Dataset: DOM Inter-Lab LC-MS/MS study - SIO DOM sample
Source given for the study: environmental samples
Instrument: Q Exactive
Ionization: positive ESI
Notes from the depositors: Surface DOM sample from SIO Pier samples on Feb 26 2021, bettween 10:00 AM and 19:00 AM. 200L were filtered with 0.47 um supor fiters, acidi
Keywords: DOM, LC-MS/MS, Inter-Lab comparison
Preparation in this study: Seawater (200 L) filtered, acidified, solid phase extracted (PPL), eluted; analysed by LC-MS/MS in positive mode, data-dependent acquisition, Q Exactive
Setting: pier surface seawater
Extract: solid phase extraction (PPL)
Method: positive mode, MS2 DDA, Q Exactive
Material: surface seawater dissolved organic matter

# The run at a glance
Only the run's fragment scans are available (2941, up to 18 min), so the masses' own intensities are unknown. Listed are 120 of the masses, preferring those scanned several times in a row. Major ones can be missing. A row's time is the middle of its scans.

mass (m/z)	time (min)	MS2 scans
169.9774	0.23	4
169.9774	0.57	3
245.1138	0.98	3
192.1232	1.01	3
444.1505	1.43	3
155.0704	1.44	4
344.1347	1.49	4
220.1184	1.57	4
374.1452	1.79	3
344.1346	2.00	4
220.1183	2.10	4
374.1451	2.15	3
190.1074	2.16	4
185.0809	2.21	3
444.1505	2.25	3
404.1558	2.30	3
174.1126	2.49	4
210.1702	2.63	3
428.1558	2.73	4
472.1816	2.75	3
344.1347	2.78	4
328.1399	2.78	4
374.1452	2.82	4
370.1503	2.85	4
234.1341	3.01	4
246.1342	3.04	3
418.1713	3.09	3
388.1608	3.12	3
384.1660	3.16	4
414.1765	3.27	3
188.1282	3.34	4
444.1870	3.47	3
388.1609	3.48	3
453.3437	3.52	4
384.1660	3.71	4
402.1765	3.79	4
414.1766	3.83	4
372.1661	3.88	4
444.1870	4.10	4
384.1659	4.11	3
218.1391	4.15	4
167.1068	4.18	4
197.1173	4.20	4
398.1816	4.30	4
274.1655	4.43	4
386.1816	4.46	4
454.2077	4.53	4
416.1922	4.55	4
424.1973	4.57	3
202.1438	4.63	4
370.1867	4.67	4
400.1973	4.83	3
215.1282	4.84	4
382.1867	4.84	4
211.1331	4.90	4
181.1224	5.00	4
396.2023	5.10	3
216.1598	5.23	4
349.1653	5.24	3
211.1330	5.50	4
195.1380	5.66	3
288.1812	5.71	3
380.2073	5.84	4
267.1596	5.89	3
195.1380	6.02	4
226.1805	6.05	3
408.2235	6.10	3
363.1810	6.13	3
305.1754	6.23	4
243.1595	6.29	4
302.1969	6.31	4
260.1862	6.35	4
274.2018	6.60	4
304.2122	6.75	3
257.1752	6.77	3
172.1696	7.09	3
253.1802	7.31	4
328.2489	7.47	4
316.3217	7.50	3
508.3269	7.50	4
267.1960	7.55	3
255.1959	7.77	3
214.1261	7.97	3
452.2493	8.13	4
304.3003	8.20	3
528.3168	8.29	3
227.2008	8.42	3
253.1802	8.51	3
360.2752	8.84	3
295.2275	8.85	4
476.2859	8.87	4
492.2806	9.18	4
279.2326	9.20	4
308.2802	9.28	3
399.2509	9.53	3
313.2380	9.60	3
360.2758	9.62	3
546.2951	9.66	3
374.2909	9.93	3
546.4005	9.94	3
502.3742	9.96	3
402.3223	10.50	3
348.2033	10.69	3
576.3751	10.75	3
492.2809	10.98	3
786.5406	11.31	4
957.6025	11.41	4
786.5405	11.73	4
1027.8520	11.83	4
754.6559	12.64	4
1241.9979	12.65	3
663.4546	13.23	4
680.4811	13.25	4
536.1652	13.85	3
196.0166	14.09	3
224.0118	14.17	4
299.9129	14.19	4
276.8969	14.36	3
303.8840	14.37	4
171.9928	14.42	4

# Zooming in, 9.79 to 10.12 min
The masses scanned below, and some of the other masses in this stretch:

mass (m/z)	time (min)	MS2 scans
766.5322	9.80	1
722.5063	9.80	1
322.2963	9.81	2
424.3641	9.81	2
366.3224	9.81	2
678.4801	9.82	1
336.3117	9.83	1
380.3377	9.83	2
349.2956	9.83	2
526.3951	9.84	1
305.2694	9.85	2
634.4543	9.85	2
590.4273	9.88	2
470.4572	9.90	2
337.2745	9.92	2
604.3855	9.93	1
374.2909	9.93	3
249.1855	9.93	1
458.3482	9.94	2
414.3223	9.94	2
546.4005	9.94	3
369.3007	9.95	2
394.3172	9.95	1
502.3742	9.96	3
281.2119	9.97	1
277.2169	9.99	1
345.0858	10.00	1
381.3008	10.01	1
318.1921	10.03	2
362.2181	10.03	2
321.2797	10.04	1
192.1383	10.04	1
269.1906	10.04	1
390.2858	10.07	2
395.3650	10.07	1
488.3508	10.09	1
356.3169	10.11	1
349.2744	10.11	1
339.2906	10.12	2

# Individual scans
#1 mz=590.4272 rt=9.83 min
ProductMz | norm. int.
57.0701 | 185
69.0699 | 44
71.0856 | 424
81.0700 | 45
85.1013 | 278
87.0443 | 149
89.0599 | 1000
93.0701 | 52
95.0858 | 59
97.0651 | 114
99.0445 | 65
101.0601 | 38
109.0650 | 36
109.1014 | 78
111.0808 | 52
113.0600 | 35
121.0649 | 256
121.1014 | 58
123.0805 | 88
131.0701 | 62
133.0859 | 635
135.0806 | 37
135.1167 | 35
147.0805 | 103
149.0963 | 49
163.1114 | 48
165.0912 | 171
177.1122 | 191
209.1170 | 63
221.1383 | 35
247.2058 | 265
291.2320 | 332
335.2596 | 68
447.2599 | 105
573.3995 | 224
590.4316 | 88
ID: Tentatively CCCCCCCCCc1ccc(OCCOCCOCCOCCOCCOCCOCCOCCO)cc1 or a related isomer (C31H56O9, [M+NH4]+). Estimated probability 0.52.
Possible structures for C31H56O9 [M+NH4]+ (probability):
  CCCCCCCCCc1ccc(OCCOCCOCCOCCOCCOCCOCCOCCO)cc1 0.30
  CCCCCCC(C)(C)c1ccc(OCCOCCOCCOCCOCCOCCOCCOCCO)cc1 0.20
  other 0.50
Peaks:
  m/z 590.4316 precursor
  m/z 573.3995 C31H57O9+ (loss of NH3)
  m/z 447.2599 C22H39O9+
  m/z 291.2320 C19H31O2+
  m/z 247.2058 C17H27O+
  m/z 209.1170 C12H17O3+
  m/z 165.0912 C10H13O2+
  m/z 163.1114 C11H15O+
  m/z 149.0963 C10H13O+
  m/z 147.0805 C10H11O+
  m/z 131.0701 C6H11O3+
  m/z 121.0649 C8H9O+
  m/z 111.0808 C7H11O+
  m/z 109.1014 C8H13+
  m/z 99.0445 C5H7O2+
  m/z 97.0651 C6H9O+
  m/z 95.0858 C7H11+
  m/z 93.0701 C7H9+
  m/z 87.0443 C4H7O2+
  m/z 85.1013 C6H13+
  m/z 81.0700 C6H9+
  m/z 71.0856 C5H11+
  m/z 69.0699 C5H9+
  m/z 57.0701 C4H9+

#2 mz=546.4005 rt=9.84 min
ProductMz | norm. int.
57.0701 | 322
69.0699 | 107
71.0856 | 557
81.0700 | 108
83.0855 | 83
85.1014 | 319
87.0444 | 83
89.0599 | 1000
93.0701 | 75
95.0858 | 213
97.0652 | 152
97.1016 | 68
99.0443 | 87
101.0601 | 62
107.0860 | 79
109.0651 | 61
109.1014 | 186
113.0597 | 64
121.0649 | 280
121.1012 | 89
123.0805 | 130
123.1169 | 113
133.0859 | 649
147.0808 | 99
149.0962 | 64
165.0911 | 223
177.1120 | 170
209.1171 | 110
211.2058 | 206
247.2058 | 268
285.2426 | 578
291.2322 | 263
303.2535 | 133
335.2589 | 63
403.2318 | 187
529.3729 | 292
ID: Ion C29H56NO8+, likely [M+NH4]+ of C29H52O8; structure open. Estimated probability 0.98.
Possible structures for C29H52O8 [M+NH4]+ (probability):
  CCCCCCCCCc1ccc(OCCOCCOCCOCCOCCOCCOCCO)cc1 0.43
  CCCCCCC(C)(C)c1ccc(OCCOCCOCCOCCOCCOCCOCCO)cc1 0.09
  CCCCCCCCCc1ccccc1OCCOCCOCCOCCOCCOCCOCCO 0.05
  other 0.43
Peaks:
  m/z 529.3729 C29H53O8+ (loss of NH3)
  m/z 403.2318 C20H35O8+
  m/z 303.2535 C17H35O4+
  m/z 291.2322 C19H31O2+
  m/z 285.2426 C17H33O3+
  m/z 247.2058 C17H27O+
  m/z 211.2058 C14H27O+
  m/z 209.1171 C12H17O3+
  m/z 165.0911 C10H13O2+
  m/z 149.0962 C10H13O+
  m/z 147.0808 C10H11O+
  m/z 123.1169 C9H15+
  m/z 121.0649 C8H9O+
  m/z 113.0597 C6H9O2+
  m/z 109.1014 C8H13+
  m/z 109.0651 C7H9O+
  m/z 107.0860 C8H11+
  m/z 101.0601 C5H9O2+
  m/z 99.0443 C5H7O2+
  m/z 97.1016 C7H13+
  m/z 97.0652 C6H9O+
  m/z 95.0858 C7H11+
  m/z 93.0701 C7H9+
  m/z 87.0444 C4H7O2+
  m/z 85.1014 C6H13+
  m/z 83.0855 C6H11+
  m/z 81.0700 C6H9+
  m/z 71.0856 C5H11+
  m/z 69.0699 C5H9+
  m/z 57.0701 C4H9+

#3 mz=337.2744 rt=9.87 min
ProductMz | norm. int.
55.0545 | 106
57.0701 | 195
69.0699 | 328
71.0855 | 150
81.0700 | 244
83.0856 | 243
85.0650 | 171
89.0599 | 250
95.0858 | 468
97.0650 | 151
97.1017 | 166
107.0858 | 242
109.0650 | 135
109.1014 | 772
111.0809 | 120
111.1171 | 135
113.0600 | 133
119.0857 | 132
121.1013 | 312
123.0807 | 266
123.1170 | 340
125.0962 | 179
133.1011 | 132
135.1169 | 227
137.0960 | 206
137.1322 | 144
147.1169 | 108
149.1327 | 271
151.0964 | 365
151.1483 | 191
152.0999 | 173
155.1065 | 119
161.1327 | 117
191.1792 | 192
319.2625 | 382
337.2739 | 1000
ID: The ion is C21H37O3+. Estimated probability 0.99.
Peaks:
  m/z 337.2739 precursor
  m/z 319.2625 C21H35O2+ (loss of H2O)
  m/z 191.1792 C14H23+
  m/z 161.1327 C12H17+
  m/z 155.1065 C9H15O2+
  m/z 151.1483 C11H19+
  m/z 149.1327 C11H17+
  m/z 147.1169 C11H15+
  m/z 137.1322 C10H17+
  m/z 137.0960 C9H13O+
  m/z 135.1169 C10H15+
  m/z 133.1011 C10H13+
  m/z 125.0962 C8H13O+
  m/z 123.1170 C9H15+
  m/z 119.0857 C9H11+
  m/z 113.0600 C6H9O2+
  m/z 111.1171 C8H15+
  m/z 111.0809 C7H11O+
  m/z 109.1014 C8H13+
  m/z 109.0650 C7H9O+
  m/z 107.0858 C8H11+
  m/z 97.1017 C7H13+
  m/z 97.0650 C6H9O+
  m/z 95.0858 C7H11+
  m/z 85.0650 C5H9O+
  m/z 83.0856 C6H11+
  m/z 81.0700 C6H9+
  m/z 71.0855 C5H11+
  m/z 69.0699 C5H9+
  m/z 57.0701 C4H9+
  m/z 55.0545 C4H7+

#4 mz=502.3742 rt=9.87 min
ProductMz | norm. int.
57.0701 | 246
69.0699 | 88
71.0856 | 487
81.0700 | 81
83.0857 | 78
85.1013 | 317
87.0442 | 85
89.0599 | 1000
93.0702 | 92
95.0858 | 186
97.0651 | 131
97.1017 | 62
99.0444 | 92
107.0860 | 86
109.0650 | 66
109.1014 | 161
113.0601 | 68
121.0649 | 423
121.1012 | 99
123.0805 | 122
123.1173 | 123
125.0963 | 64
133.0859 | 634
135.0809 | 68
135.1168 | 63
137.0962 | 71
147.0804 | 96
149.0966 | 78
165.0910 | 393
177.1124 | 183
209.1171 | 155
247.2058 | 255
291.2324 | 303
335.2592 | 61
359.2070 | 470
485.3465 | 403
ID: Ion C27H52NO7+, likely [M+NH4]+ of C27H48O7; structure open. Estimated probability 0.95. Class: Benzene and substituted derivatives.
Possible structures for C27H48O7 [M+NH4]+ (probability):
  CCCCCCC(C)(C)c1ccc(OCCOCCOCCOCCOCCOCCO)cc1 0.21
  CCCCCCCCCc1ccc(OCCOCCOCCOCCOCCOCCO)cc1 0.14
  other 0.65
Peaks:
  m/z 485.3465 C27H49O7+ (loss of NH3)
  m/z 359.2070 C18H31O7+
  m/z 247.2058 C17H27O+
  m/z 209.1171 C12H17O3+
  m/z 165.0910 C10H13O2+
  m/z 149.0966 C10H13O+
  m/z 147.0804 C10H11O+
  m/z 137.0962 C9H13O+
  m/z 135.1168 C10H15+
  m/z 135.0809 C9H11O+
  m/z 125.0963 C8H13O+
  m/z 123.1173 C9H15+
  m/z 121.0649 C8H9O+
  m/z 113.0601 C6H9O2+
  m/z 109.1014 C8H13+
  m/z 109.0650 C7H9O+
  m/z 107.0860 C8H11+
  m/z 99.0444 C5H7O2+
  m/z 97.1017 C7H13+
  m/z 97.0651 C6H9O+
  m/z 95.0858 C7H11+
  m/z 93.0702 C7H9+
  m/z 87.0442 C4H7O2+
  m/z 85.1013 C6H13+
  m/z 83.0857 C6H11+
  m/z 81.0700 C6H9+
  m/z 71.0856 C5H11+
  m/z 69.0699 C5H9+
  m/z 57.0701 C4H9+

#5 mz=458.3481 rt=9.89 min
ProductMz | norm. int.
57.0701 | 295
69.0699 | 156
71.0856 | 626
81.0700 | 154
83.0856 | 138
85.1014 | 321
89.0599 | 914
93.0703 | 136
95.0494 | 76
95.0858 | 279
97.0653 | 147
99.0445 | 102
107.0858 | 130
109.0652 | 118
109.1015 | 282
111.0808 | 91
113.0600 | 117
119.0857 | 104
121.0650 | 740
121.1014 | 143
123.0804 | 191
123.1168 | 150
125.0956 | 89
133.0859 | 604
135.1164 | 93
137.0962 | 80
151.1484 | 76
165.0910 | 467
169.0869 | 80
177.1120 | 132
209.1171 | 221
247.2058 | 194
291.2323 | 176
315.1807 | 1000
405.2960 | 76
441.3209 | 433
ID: Ion C25H48NO6+, likely [M+NH4]+ of C25H44O6; structure open. Estimated probability 0.98.
Possible structures for C25H44O6 [M+NH4]+ (probability):
  CCCCCCC(C)(C)c1ccc(OCCOCCOCCOCCOCCO)cc1 0.15
  CCCCCCCCCc1ccc(OCCOCCOCCOCCOCCO)cc1 0.12
  other 0.73
Peaks:
  m/z 441.3209 C25H45O6+ (loss of NH3)
  m/z 315.1807 C16H27O6+
  m/z 247.2058 C17H27O+
  m/z 209.1171 C12H17O3+
  m/z 169.0869 C9H13O3+
  m/z 165.0910 C10H13O2+
  m/z 151.1484 C11H19+
  m/z 137.0962 C9H13O+
  m/z 135.1164 C10H15+
  m/z 125.0956 C8H13O+
  m/z 123.1168 C9H15+
  m/z 121.0650 C8H9O+
  m/z 119.0857 C9H11+
  m/z 113.0600 C6H9O2+
  m/z 111.0808 C7H11O+
  m/z 109.1015 C8H13+
  m/z 109.0652 C7H9O+
  m/z 107.0858 C8H11+
  m/z 99.0445 C5H7O2+
  m/z 97.0653 C6H9O+
  m/z 95.0858 C7H11+
  m/z 95.0494 C6H7O+
  m/z 93.0703 C7H9+
  m/z 85.1014 C6H13+
  m/z 83.0856 C6H11+
  m/z 81.0700 C6H9+
  m/z 71.0856 C5H11+
  m/z 69.0699 C5H9+
  m/z 57.0701 C4H9+

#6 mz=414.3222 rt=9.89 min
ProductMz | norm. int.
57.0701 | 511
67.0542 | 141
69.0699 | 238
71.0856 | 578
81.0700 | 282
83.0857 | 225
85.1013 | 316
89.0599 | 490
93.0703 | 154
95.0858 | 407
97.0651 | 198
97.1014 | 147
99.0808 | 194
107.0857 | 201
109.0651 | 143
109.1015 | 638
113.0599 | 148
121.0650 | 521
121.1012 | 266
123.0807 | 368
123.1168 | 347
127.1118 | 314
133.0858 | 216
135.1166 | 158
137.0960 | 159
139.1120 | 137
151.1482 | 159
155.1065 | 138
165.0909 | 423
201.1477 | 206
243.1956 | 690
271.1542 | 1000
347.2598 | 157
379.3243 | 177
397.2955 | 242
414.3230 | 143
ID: The ion is C23H44NO5+. Estimated probability 1.00.
Peaks:
  m/z 414.3230 precursor
  m/z 397.2955 C23H41O5+ (loss of NH3)
  m/z 347.2598 C22H35O3+
  m/z 271.1542 C14H23O5+
  m/z 243.1956 C14H27O3+
  m/z 165.0909 C10H13O2+
  m/z 155.1065 C9H15O2+
  m/z 151.1482 C11H19+
  m/z 139.1120 C9H15O+
  m/z 137.0960 C9H13O+
  m/z 135.1166 C10H15+
  m/z 127.1118 C8H15O+
  m/z 123.1168 C9H15+
  m/z 121.0650 C8H9O+
  m/z 113.0599 C6H9O2+
  m/z 109.1015 C8H13+
  m/z 109.0651 C7H9O+
  m/z 107.0857 C8H11+
  m/z 99.0808 C6H11O+
  m/z 97.1014 C7H13+
  m/z 97.0651 C6H9O+
  m/z 95.0858 C7H11+
  m/z 93.0703 C7H9+
  m/z 85.1013 C6H13+
  m/z 83.0857 C6H11+
  m/z 81.0700 C6H9+
  m/z 71.0856 C5H11+
  m/z 69.0699 C5H9+
  m/z 67.0542 C5H7+
  m/z 57.0701 C4H9+

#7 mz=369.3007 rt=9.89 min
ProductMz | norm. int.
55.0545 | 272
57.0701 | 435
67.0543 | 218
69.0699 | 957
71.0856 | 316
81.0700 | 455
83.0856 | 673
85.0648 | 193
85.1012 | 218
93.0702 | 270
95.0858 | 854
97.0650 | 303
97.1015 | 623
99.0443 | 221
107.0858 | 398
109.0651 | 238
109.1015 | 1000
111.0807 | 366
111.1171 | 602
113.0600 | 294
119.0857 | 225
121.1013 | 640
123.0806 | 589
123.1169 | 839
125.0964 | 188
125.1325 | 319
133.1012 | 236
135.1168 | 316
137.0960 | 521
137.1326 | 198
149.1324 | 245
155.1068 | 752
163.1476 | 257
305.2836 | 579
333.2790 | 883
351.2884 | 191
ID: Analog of FA 18:2; mass difference +88.0524, +C4H8O2. Ion C22H41O4+, neutral C22H40O4. The formula is firmer than the structure.
Peaks:
  m/z 351.2884 C22H39O3+ (loss of H2O)
  m/z 333.2790 C22H37O2+ (loss of 2 H2O)
  m/z 163.1476 C12H19+
  m/z 155.1068 C9H15O2+
  m/z 149.1324 C11H17+
  m/z 137.1326 C10H17+
  m/z 137.0960 C9H13O+
  m/z 135.1168 C10H15+
  m/z 133.1012 C10H13+
  m/z 125.1325 C9H17+
  m/z 125.0964 C8H13O+
  m/z 123.1169 C9H15+
  m/z 119.0857 C9H11+
  m/z 111.1171 C8H15+
  m/z 111.0807 C7H11O+
  m/z 109.1015 C8H13+
  m/z 107.0858 C8H11+
  m/z 97.1015 C7H13+
  m/z 97.0650 C6H9O+
  m/z 95.0858 C7H11+
  m/z 93.0702 C7H9+
  m/z 85.1012 C6H13+
  m/z 83.0856 C6H11+
  m/z 81.0700 C6H9+
  m/z 71.0856 C5H11+
  m/z 69.0699 C5H9+
  m/z 67.0543 C5H7+
  m/z 57.0701 C4H9+

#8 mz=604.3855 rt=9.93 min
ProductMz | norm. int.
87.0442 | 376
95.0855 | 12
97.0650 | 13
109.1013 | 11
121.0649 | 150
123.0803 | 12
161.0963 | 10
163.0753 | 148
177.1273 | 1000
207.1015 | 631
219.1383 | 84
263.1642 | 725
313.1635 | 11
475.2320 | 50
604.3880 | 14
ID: Likely Cc1cc(CCC(=O)OCCOCCOCCOC(=O)CCc2cc(C)c(O)c(C(C)(C)C)c2)cc(C(C)(C)C)c1O (C34H50O8, [M+NH4]+). Estimated probability 0.85.
Possible structures for C34H50O8 [M+NH4]+ (probability):
  Cc1cc(CCC(=O)OCCOCCOCCOC(=O)CCc2cc(C)c(O)c(C(C)(C)C)c2)cc(C(C)(C)C)c1O 0.85
  other 0.15
Peaks:
  m/z 604.3880 precursor
  m/z 475.2320 C26H35O8+
  m/z 263.1642 C16H23O3+ from *CCOC(=O)CCc1cc(C)c(O)c(C(C)(C)C)c1
  m/z 219.1383 C14H19O2+ from *C(=O)CCc1cc(C)c(O)c(C(C)(C)C)c1
  m/z 207.1015 C12H15O3+
  m/z 177.1273 C12H17O+ from *Cc1cc(C)c(O)c(C(C)(C)C)c1
  m/z 163.0753 C10H11O2+
  m/z 121.0649 C8H9O+
  m/z 87.0442 C4H7O2+

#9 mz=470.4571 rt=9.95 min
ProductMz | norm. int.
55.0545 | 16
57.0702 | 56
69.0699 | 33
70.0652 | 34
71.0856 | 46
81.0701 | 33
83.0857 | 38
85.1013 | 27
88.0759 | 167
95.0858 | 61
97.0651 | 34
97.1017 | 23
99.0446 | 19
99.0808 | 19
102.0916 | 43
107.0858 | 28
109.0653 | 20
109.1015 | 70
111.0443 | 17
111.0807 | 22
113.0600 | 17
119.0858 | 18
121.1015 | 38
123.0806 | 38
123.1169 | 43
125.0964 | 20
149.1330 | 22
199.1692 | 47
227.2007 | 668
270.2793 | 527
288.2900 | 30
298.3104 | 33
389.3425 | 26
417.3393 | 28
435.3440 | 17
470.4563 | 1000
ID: The ion is C29H60NO3+. Estimated probability 0.91.
Peaks:
  m/z 470.4563 precursor
  m/z 298.3104 C19H40NO+
  m/z 288.2900 C17H38NO2+
  m/z 270.2793 C17H36NO+
  m/z 227.2007 C14H27O2+
  m/z 199.1692 C12H23O2+
  m/z 123.1169 C9H15+
  m/z 109.1015 C8H13+
  m/z 107.0858 C8H11+
  m/z 97.0651 C6H9O+
  m/z 95.0858 C7H11+
  m/z 85.1013 C6H13+
  m/z 83.0857 C6H11+
  m/z 81.0701 C6H9+
  m/z 71.0856 C5H11+
  m/z 69.0699 C5H9+
  m/z 57.0702 C4H9+

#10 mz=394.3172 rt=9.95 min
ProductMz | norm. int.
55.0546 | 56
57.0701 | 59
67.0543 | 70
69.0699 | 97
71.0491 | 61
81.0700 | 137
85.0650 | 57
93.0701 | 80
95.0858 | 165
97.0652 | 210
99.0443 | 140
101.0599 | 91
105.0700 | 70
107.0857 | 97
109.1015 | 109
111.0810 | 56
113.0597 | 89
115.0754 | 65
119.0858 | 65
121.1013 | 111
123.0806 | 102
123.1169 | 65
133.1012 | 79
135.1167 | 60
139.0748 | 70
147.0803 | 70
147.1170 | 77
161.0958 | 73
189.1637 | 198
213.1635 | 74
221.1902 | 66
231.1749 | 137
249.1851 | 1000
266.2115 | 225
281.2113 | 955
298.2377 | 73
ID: Small ions: 147.1170 C11H15+, 135.1167 C10H15+, 133.1012 C10H13+, 123.1169 C9H15+, 119.0858 C9H11+, 115.0754 C6H11O2+, 113.0597 C6H9O2+, 111.0810 C7H11O+, 109.1015 C8H13+, 107.0857 C8H11+, 105.0700 C8H9+, 101.0599 C5H9O2+, 99.0443 C5H7O2+, 97.0652 C6H9O+, 95.0858 C7H11+, 93.0701 C7H9+, 85.0650 C5H9O+, 81.0700 C6H9+, 71.0491 C4H7O+, 69.0699 C5H9+, 67.0543 C5H7+, 57.0701 C4H9+, 55.0546 C4H7+. Candidate ion formulas, none certain: C20H44NO6+, score 0.32. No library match.

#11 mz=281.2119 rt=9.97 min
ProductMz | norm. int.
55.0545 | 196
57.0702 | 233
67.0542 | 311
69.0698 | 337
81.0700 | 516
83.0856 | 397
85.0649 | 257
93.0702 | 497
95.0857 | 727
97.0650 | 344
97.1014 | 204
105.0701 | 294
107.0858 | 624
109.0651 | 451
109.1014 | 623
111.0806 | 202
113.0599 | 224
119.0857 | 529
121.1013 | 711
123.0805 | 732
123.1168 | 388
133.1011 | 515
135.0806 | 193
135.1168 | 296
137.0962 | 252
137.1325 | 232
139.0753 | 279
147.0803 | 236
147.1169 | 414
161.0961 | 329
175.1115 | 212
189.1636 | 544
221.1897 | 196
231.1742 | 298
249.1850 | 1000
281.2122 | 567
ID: The ion is C17H29O3+. Estimated probability 1.00.
Peaks:
  m/z 281.2122 precursor
  m/z 249.1850 C16H25O2+ (loss of CH4O)
  m/z 231.1742 C16H23O+
  m/z 221.1897 C15H25O+ (loss of C2H4O2)
  m/z 189.1636 C14H21+ (loss of C3H8O3)
  m/z 147.1169 C11H15+
  m/z 147.0803 C10H11O+
  m/z 139.0753 C8H11O2+
  m/z 137.1325 C10H17+
  m/z 137.0962 C9H13O+
  m/z 135.1168 C10H15+
  m/z 135.0806 C9H11O+
  m/z 133.1011 C10H13+
  m/z 123.1168 C9H15+
  m/z 119.0857 C9H11+
  m/z 113.0599 C6H9O2+
  m/z 111.0806 C7H11O+
  m/z 109.1014 C8H13+
  m/z 109.0651 C7H9O+
  m/z 107.0858 C8H11+
  m/z 105.0701 C8H9+
  m/z 97.1014 C7H13+
  m/z 97.0650 C6H9O+
  m/z 95.0857 C7H11+
  m/z 93.0702 C7H9+
  m/z 85.0649 C5H9O+
  m/z 83.0856 C6H11+
  m/z 81.0700 C6H9+
  m/z 69.0698 C5H9+
  m/z 67.0542 C5H7+
  m/z 57.0702 C4H9+
  m/z 55.0545 C4H7+

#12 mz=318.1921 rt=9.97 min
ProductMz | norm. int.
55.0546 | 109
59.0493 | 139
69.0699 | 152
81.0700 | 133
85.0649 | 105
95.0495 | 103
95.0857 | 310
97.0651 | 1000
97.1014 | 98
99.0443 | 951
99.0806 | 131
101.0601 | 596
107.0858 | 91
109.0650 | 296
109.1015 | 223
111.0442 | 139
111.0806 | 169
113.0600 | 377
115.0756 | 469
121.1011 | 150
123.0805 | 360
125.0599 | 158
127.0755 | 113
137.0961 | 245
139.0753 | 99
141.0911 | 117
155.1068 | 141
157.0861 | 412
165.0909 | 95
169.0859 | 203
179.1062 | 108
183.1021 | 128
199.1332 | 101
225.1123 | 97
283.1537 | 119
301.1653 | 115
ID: Ion C15H28NO6+, likely [M+NH4]+ of C15H24O6; structure open. Estimated probability 0.87.
Possible structures for C15H24O6 [M+NH4]+ (probability):
  CC=COC1C(C2COC(C)(C)O2)OC2OC(C)(C)OC21 0.10
  other 0.90
Peaks:
  m/z 301.1653 C15H25O6+ (loss of NH3)
  m/z 283.1537 C15H23O5+ (loss of H2O + NH3)
  m/z 225.1123 C12H17O4+
  m/z 199.1332 C11H19O3+
  m/z 183.1021 C10H15O3+
  m/z 169.0859 C9H13O3+
  m/z 165.0909 C10H13O2+
  m/z 157.0861 C8H13O3+
  m/z 155.1068 C9H15O2+
  m/z 141.0911 C8H13O2+
  m/z 139.0753 C8H11O2+
  m/z 137.0961 C9H13O+
  m/z 127.0755 C7H11O2+
  m/z 125.0599 C7H9O2+
  m/z 115.0756 C6H11O2+
  m/z 113.0600 C6H9O2+
  m/z 111.0806 C7H11O+
  m/z 111.0442 C6H7O2+
  m/z 109.1015 C8H13+
  m/z 109.0650 C7H9O+
  m/z 107.0858 C8H11+
  m/z 101.0601 C5H9O2+
  m/z 99.0806 C6H11O+
  m/z 99.0443 C5H7O2+
  m/z 97.1014 C7H13+
  m/z 97.0651 C6H9O+
  m/z 95.0857 C7H11+
  m/z 95.0495 C6H7O+
  m/z 85.0649 C5H9O+
  m/z 81.0700 C6H9+
  m/z 69.0699 C5H9+
  m/z 59.0493 C3H7O+
  m/z 55.0546 C4H7+

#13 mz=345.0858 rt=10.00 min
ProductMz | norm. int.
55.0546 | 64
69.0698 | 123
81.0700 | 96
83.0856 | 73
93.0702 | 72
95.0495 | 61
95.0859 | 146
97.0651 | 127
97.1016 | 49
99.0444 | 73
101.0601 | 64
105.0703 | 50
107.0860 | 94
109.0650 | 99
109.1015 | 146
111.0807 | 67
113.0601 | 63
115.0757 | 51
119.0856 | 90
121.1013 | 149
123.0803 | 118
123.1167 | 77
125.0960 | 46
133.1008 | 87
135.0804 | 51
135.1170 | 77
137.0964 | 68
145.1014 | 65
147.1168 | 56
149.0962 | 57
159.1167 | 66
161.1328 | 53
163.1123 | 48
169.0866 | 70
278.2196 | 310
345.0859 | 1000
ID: Small ions: 169.0866 C9H13O3+, 163.1123 C11H15O+, 149.0962 C10H13O+, 137.0964 C9H13O+, 135.1170 C10H15+, 135.0804 C9H11O+, 133.1008 C10H13+, 125.0960 C8H13O+, 123.1167 C9H15+, 119.0856 C9H11+, 115.0757 C6H11O2+, 113.0601 C6H9O2+, 111.0807 C7H11O+, 109.1015 C8H13+, 109.0650 C7H9O+, 107.0860 C8H11+, 105.0703 C8H9+, 101.0601 C5H9O2+, 99.0444 C5H7O2+, 97.1016 C7H13+, 97.0651 C6H9O+, 95.0859 C7H11+, 95.0495 C6H7O+, 93.0702 C7H9+, 83.0856 C6H11+, 81.0700 C6H9+, 69.0698 C5H9+, 55.0546 C4H7+. No formula scored well. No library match.

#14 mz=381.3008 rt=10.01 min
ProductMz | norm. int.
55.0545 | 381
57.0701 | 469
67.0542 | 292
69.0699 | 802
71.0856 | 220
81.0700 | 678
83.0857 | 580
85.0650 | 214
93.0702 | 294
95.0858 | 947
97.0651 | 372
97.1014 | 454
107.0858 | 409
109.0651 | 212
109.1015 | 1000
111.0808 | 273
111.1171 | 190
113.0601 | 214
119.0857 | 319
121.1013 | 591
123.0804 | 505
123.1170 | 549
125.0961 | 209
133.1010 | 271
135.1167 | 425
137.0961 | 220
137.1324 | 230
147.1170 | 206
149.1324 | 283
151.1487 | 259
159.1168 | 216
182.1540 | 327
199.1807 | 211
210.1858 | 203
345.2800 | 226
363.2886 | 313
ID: Best ion formula, uncertain: C23H41O4+.
Peaks:
  m/z 363.2886 C23H39O3+ (loss of H2O)
  m/z 345.2800 C23H37O2+ (loss of 2 H2O)
  m/z 159.1168 C12H15+
  m/z 151.1487 C11H19+
  m/z 149.1324 C11H17+
  m/z 147.1170 C11H15+
  m/z 137.1324 C10H17+
  m/z 137.0961 C9H13O+
  m/z 135.1167 C10H15+
  m/z 133.1010 C10H13+
  m/z 125.0961 C8H13O+
  m/z 123.1170 C9H15+
  m/z 119.0857 C9H11+
  m/z 113.0601 C6H9O2+
  m/z 111.1171 C8H15+
  m/z 111.0808 C7H11O+
  m/z 109.1015 C8H13+
  m/z 109.0651 C7H9O+
  m/z 107.0858 C8H11+
  m/z 97.1014 C7H13+
  m/z 97.0651 C6H9O+
  m/z 95.0858 C7H11+
  m/z 93.0702 C7H9+
  m/z 85.0650 C5H9O+
  m/z 83.0857 C6H11+
  m/z 81.0700 C6H9+
  m/z 71.0856 C5H11+
  m/z 69.0699 C5H9+
  m/z 67.0542 C5H7+
  m/z 57.0701 C4H9+
  m/z 55.0545 C4H7+

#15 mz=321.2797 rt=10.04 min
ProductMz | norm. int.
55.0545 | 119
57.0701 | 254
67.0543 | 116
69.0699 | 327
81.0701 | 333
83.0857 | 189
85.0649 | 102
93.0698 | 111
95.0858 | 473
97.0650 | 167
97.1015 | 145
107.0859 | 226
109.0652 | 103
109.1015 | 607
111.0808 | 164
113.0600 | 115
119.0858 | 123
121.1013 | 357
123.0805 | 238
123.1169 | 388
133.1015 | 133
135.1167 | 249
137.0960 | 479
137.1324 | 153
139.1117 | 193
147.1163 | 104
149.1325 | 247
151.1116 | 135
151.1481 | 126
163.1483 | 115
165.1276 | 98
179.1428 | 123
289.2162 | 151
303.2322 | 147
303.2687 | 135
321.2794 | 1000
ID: The ion is C21H37O2+. Estimated probability 0.99.
Peaks:
  m/z 321.2794 precursor
  m/z 303.2687 C21H35O+ (loss of H2O)
  m/z 179.1428 C12H19O+
  m/z 165.1276 C11H17O+
  m/z 163.1483 C12H19+
  m/z 151.1481 C11H19+
  m/z 151.1116 C10H15O+
  m/z 149.1325 C11H17+
  m/z 147.1163 C11H15+
  m/z 139.1117 C9H15O+
  m/z 137.1324 C10H17+
  m/z 137.0960 C9H13O+
  m/z 135.1167 C10H15+
  m/z 133.1015 C10H13+
  m/z 123.1169 C9H15+
  m/z 119.0858 C9H11+
  m/z 113.0600 C6H9O2+
  m/z 111.0808 C7H11O+
  m/z 109.1015 C8H13+
  m/z 109.0652 C7H9O+
  m/z 107.0859 C8H11+
  m/z 97.1015 C7H13+
  m/z 97.0650 C6H9O+
  m/z 95.0858 C7H11+
  m/z 93.0698 C7H9+
  m/z 85.0649 C5H9O+
  m/z 83.0857 C6H11+
  m/z 81.0701 C6H9+
  m/z 69.0699 C5H9+
  m/z 67.0543 C5H7+
  m/z 57.0701 C4H9+
  m/z 55.0545 C4H7+

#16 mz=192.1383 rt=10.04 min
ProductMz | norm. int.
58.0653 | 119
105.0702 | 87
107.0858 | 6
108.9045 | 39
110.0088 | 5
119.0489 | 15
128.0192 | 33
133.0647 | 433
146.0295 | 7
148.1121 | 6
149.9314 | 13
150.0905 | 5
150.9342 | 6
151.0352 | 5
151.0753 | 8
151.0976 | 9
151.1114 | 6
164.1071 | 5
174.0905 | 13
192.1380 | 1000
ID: The ion is C12H18NO+. Estimated probability 0.91.
Peaks:
  m/z 192.1380 precursor
  m/z 133.0647 C9H9O+ (loss of C3H9N)
  m/z 105.0702 C8H9+ (loss of C4H9NO)
  m/z 58.0653 C3H8N+

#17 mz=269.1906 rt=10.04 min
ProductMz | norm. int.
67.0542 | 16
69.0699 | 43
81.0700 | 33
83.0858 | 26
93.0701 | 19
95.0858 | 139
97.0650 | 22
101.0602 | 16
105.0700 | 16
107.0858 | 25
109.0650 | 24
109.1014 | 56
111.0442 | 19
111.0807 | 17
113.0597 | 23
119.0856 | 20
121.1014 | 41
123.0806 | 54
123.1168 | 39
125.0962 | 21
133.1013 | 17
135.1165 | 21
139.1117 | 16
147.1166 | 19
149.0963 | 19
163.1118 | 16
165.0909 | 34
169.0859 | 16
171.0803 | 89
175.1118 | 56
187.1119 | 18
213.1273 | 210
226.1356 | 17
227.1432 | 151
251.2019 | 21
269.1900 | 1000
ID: Best ion formula, uncertain: C19H25O+. Estimated probability 0.87.
Peaks:
  m/z 269.1900 precursor
  m/z 227.1432 C16H19O+ (loss of C3H6)
  m/z 213.1273 C15H17O+ (loss of C4H8)
  m/z 187.1119 C13H15O+ (loss of C6H10)
  m/z 175.1118 C12H15O+ (loss of C7H10)
  m/z 171.0803 C12H11O+ (loss of C7H14)
  m/z 163.1118 C11H15O+
  m/z 149.0963 C10H13O+
  m/z 147.1166 C11H15+
  m/z 139.1117 C9H15O+
  m/z 135.1165 C10H15+
  m/z 133.1013 C10H13+
  m/z 125.0962 C8H13O+
  m/z 123.1168 C9H15+
  m/z 119.0856 C9H11+
  m/z 111.0807 C7H11O+
  m/z 109.1014 C8H13+
  m/z 109.0650 C7H9O+
  m/z 107.0858 C8H11+
  m/z 105.0700 C8H9+
  m/z 97.0650 C6H9O+
  m/z 95.0858 C7H11+
  m/z 93.0701 C7H9+
  m/z 83.0858 C6H11+
  m/z 81.0700 C6H9+
  m/z 69.0699 C5H9+
  m/z 67.0542 C5H7+

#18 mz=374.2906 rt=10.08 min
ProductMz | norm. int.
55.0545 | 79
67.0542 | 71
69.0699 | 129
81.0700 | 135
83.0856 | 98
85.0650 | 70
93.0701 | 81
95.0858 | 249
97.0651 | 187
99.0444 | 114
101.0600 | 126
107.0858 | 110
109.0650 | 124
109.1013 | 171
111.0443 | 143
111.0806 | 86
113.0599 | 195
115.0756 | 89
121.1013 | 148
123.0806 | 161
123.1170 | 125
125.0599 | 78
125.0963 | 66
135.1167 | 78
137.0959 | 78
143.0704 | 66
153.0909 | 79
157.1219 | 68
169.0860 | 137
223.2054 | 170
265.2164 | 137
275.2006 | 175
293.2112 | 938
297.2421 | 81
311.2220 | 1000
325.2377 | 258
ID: The ion is C20H40NO5+. Estimated probability 1.00.
Peaks:
  m/z 325.2377 C19H33O4+
  m/z 311.2220 C18H31O4+
  m/z 297.2421 C18H33O3+ (loss of C2H7NO2)
  m/z 293.2112 C18H29O3+
  m/z 275.2006 C18H27O2+
  m/z 265.2164 C17H29O2+
  m/z 223.2054 C15H27O+
  m/z 169.0860 C9H13O3+
  m/z 157.1219 C9H17O2+
  m/z 153.0909 C9H13O2+
  m/z 143.0704 C7H11O3+
  m/z 137.0959 C9H13O+
  m/z 135.1167 C10H15+
  m/z 125.0963 C8H13O+
  m/z 125.0599 C7H9O2+
  m/z 123.1170 C9H15+
  m/z 115.0756 C6H11O2+
  m/z 113.0599 C6H9O2+
  m/z 111.0806 C7H11O+
  m/z 111.0443 C6H7O2+
  m/z 109.1013 C8H13+
  m/z 109.0650 C7H9O+
  m/z 107.0858 C8H11+
  m/z 101.0600 C5H9O2+
  m/z 99.0444 C5H7O2+
  m/z 97.0651 C6H9O+
  m/z 95.0858 C7H11+
  m/z 93.0701 C7H9+
  m/z 85.0650 C5H9O+
  m/z 83.0856 C6H11+
  m/z 81.0700 C6H9+
  m/z 69.0699 C5H9+
  m/z 67.0542 C5H7+
  m/z 55.0545 C4H7+

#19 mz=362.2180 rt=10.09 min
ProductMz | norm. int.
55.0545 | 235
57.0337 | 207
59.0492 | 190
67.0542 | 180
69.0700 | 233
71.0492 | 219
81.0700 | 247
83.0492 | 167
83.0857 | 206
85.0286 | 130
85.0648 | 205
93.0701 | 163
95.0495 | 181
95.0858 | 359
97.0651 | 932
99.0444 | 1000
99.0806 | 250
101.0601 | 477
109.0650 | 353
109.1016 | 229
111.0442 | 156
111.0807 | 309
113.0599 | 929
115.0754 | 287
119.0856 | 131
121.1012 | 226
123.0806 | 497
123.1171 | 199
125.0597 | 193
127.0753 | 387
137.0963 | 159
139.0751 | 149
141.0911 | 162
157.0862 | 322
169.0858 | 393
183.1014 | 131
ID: Ion C17H32NO7+, likely [M+NH4]+ of C17H28O7; structure open. Estimated probability 0.86.
Peaks:
  m/z 183.1014 C10H15O3+
  m/z 169.0858 C9H13O3+
  m/z 157.0862 C8H13O3+
  m/z 141.0911 C8H13O2+
  m/z 139.0751 C8H11O2+
  m/z 137.0963 C9H13O+
  m/z 127.0753 C7H11O2+
  m/z 125.0597 C7H9O2+
  m/z 123.1171 C9H15+
  m/z 119.0856 C9H11+
  m/z 115.0754 C6H11O2+
  m/z 113.0599 C6H9O2+
  m/z 111.0807 C7H11O+
  m/z 111.0442 C6H7O2+
  m/z 109.1016 C8H13+
  m/z 109.0650 C7H9O+
  m/z 101.0601 C5H9O2+
  m/z 99.0806 C6H11O+
  m/z 99.0444 C5H7O2+
  m/z 97.0651 C6H9O+
  m/z 95.0858 C7H11+
  m/z 95.0495 C6H7O+
  m/z 93.0701 C7H9+
  m/z 85.0648 C5H9O+
  m/z 85.0286 C4H5O2+
  m/z 83.0857 C6H11+
  m/z 83.0492 C5H7O+
  m/z 81.0700 C6H9+
  m/z 71.0492 C4H7O+
  m/z 69.0700 C5H9+
  m/z 67.0542 C5H7+
  m/z 59.0492 C3H7O+
  m/z 57.0337 C3H5O+
  m/z 55.0545 C4H7+

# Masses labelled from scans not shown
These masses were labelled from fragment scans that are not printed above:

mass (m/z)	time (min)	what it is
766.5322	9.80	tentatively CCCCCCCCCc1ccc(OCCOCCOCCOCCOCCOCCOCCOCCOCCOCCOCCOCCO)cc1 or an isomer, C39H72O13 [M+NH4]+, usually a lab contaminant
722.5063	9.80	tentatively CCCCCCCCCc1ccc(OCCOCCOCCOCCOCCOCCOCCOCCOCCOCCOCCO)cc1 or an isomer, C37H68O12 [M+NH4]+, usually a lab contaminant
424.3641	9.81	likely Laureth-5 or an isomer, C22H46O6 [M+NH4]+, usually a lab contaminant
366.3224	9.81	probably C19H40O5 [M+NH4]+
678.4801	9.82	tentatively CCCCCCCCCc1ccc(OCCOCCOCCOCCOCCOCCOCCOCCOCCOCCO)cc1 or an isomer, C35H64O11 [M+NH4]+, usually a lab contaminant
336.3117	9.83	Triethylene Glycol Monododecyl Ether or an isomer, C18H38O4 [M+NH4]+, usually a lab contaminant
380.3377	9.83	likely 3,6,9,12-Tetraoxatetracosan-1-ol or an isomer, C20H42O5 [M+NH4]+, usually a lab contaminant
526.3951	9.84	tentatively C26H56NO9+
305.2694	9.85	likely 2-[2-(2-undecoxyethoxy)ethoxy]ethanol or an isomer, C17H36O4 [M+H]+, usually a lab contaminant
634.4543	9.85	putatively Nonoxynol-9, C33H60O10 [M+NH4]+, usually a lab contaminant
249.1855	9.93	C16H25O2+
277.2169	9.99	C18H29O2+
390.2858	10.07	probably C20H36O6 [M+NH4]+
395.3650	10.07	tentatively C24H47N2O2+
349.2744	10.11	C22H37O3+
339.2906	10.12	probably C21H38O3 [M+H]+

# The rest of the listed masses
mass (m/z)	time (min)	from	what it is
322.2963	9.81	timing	probably [M+NH4]+ of the molecule that gives 305.2694 (likely 2-[2-(2-undecoxyethoxy)ethoxy]ethanol or an isomer), usually a lab contaminant
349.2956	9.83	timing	probably [M+H]+ of the molecule that gives 366.3224 (C19H40O5)
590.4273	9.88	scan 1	tentatively CCCCCCCCCc1ccc(OCCOCCOCCOCCOCCOCCOCCOCCO)cc1 or an isomer, C31H56O9 [M+NH4]+, usually a lab contaminant
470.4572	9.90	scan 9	C29H60NO3+
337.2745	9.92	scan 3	C21H37O3+
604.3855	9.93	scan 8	likely Cc1cc(CCC(=O)OCCOCCOCCOC(=O)CCc2cc(C)c(O)c(C(C)(C)C)c2)cc(C(C)(C)C)c1O, C34H50O8 [M+NH4]+, usually a lab contaminant
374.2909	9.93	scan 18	C20H40NO5+
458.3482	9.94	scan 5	probably C25H44O6 [M+NH4]+, in a PEG-type series, so probably a contaminant
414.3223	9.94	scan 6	C23H44NO5+, in a PEG-type series, so probably a contaminant
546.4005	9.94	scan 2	probably C29H52O8 [M+NH4]+, in a PEG-type series, so probably a contaminant
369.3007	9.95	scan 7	C22H41O4+
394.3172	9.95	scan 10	unknown
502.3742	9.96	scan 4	probably C27H48O7 [M+NH4]+, in a PEG-type series, so probably a contaminant
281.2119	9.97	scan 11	C17H29O3+
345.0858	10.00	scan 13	unknown
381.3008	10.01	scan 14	tentatively C23H41O4+
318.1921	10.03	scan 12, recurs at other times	probably C15H24O6 [M+NH4]+ (perhaps background, or a peak's tail)
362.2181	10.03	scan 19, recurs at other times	probably C17H28O7 [M+NH4]+ (perhaps background, or a peak's tail)
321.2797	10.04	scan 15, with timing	probably [M+H-H2O]+ of the molecule that gives 339.2906 (C21H38O3)
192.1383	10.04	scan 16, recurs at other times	C12H18NO+ (perhaps background, or a peak's tail)
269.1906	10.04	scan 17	tentatively C19H25O+
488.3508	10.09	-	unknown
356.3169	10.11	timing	probably [M+NH4]+ of the molecule that gives 339.2906 (C21H38O3)

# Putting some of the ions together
- At 9.81 min, 2 masses probably come from one molecule, C19H40O5: 366.3224 [M+NH4]+ and 349.2956 [M+H]+.
- At 9.85 min, 2 masses probably come from one molecule, likely 2-[2-(2-undecoxyethoxy)ethoxy]ethanol or an isomer (C17H36O4), usually a lab contaminant: 305.2694 [M+H]+ and 322.2963 [M+NH4]+.
- At 10.12 min, 3 masses probably come from one molecule, C21H38O3: 339.2906 [M+H]+, 356.3169 [M+NH4]+ and 321.2797 [M+H-H2O]+.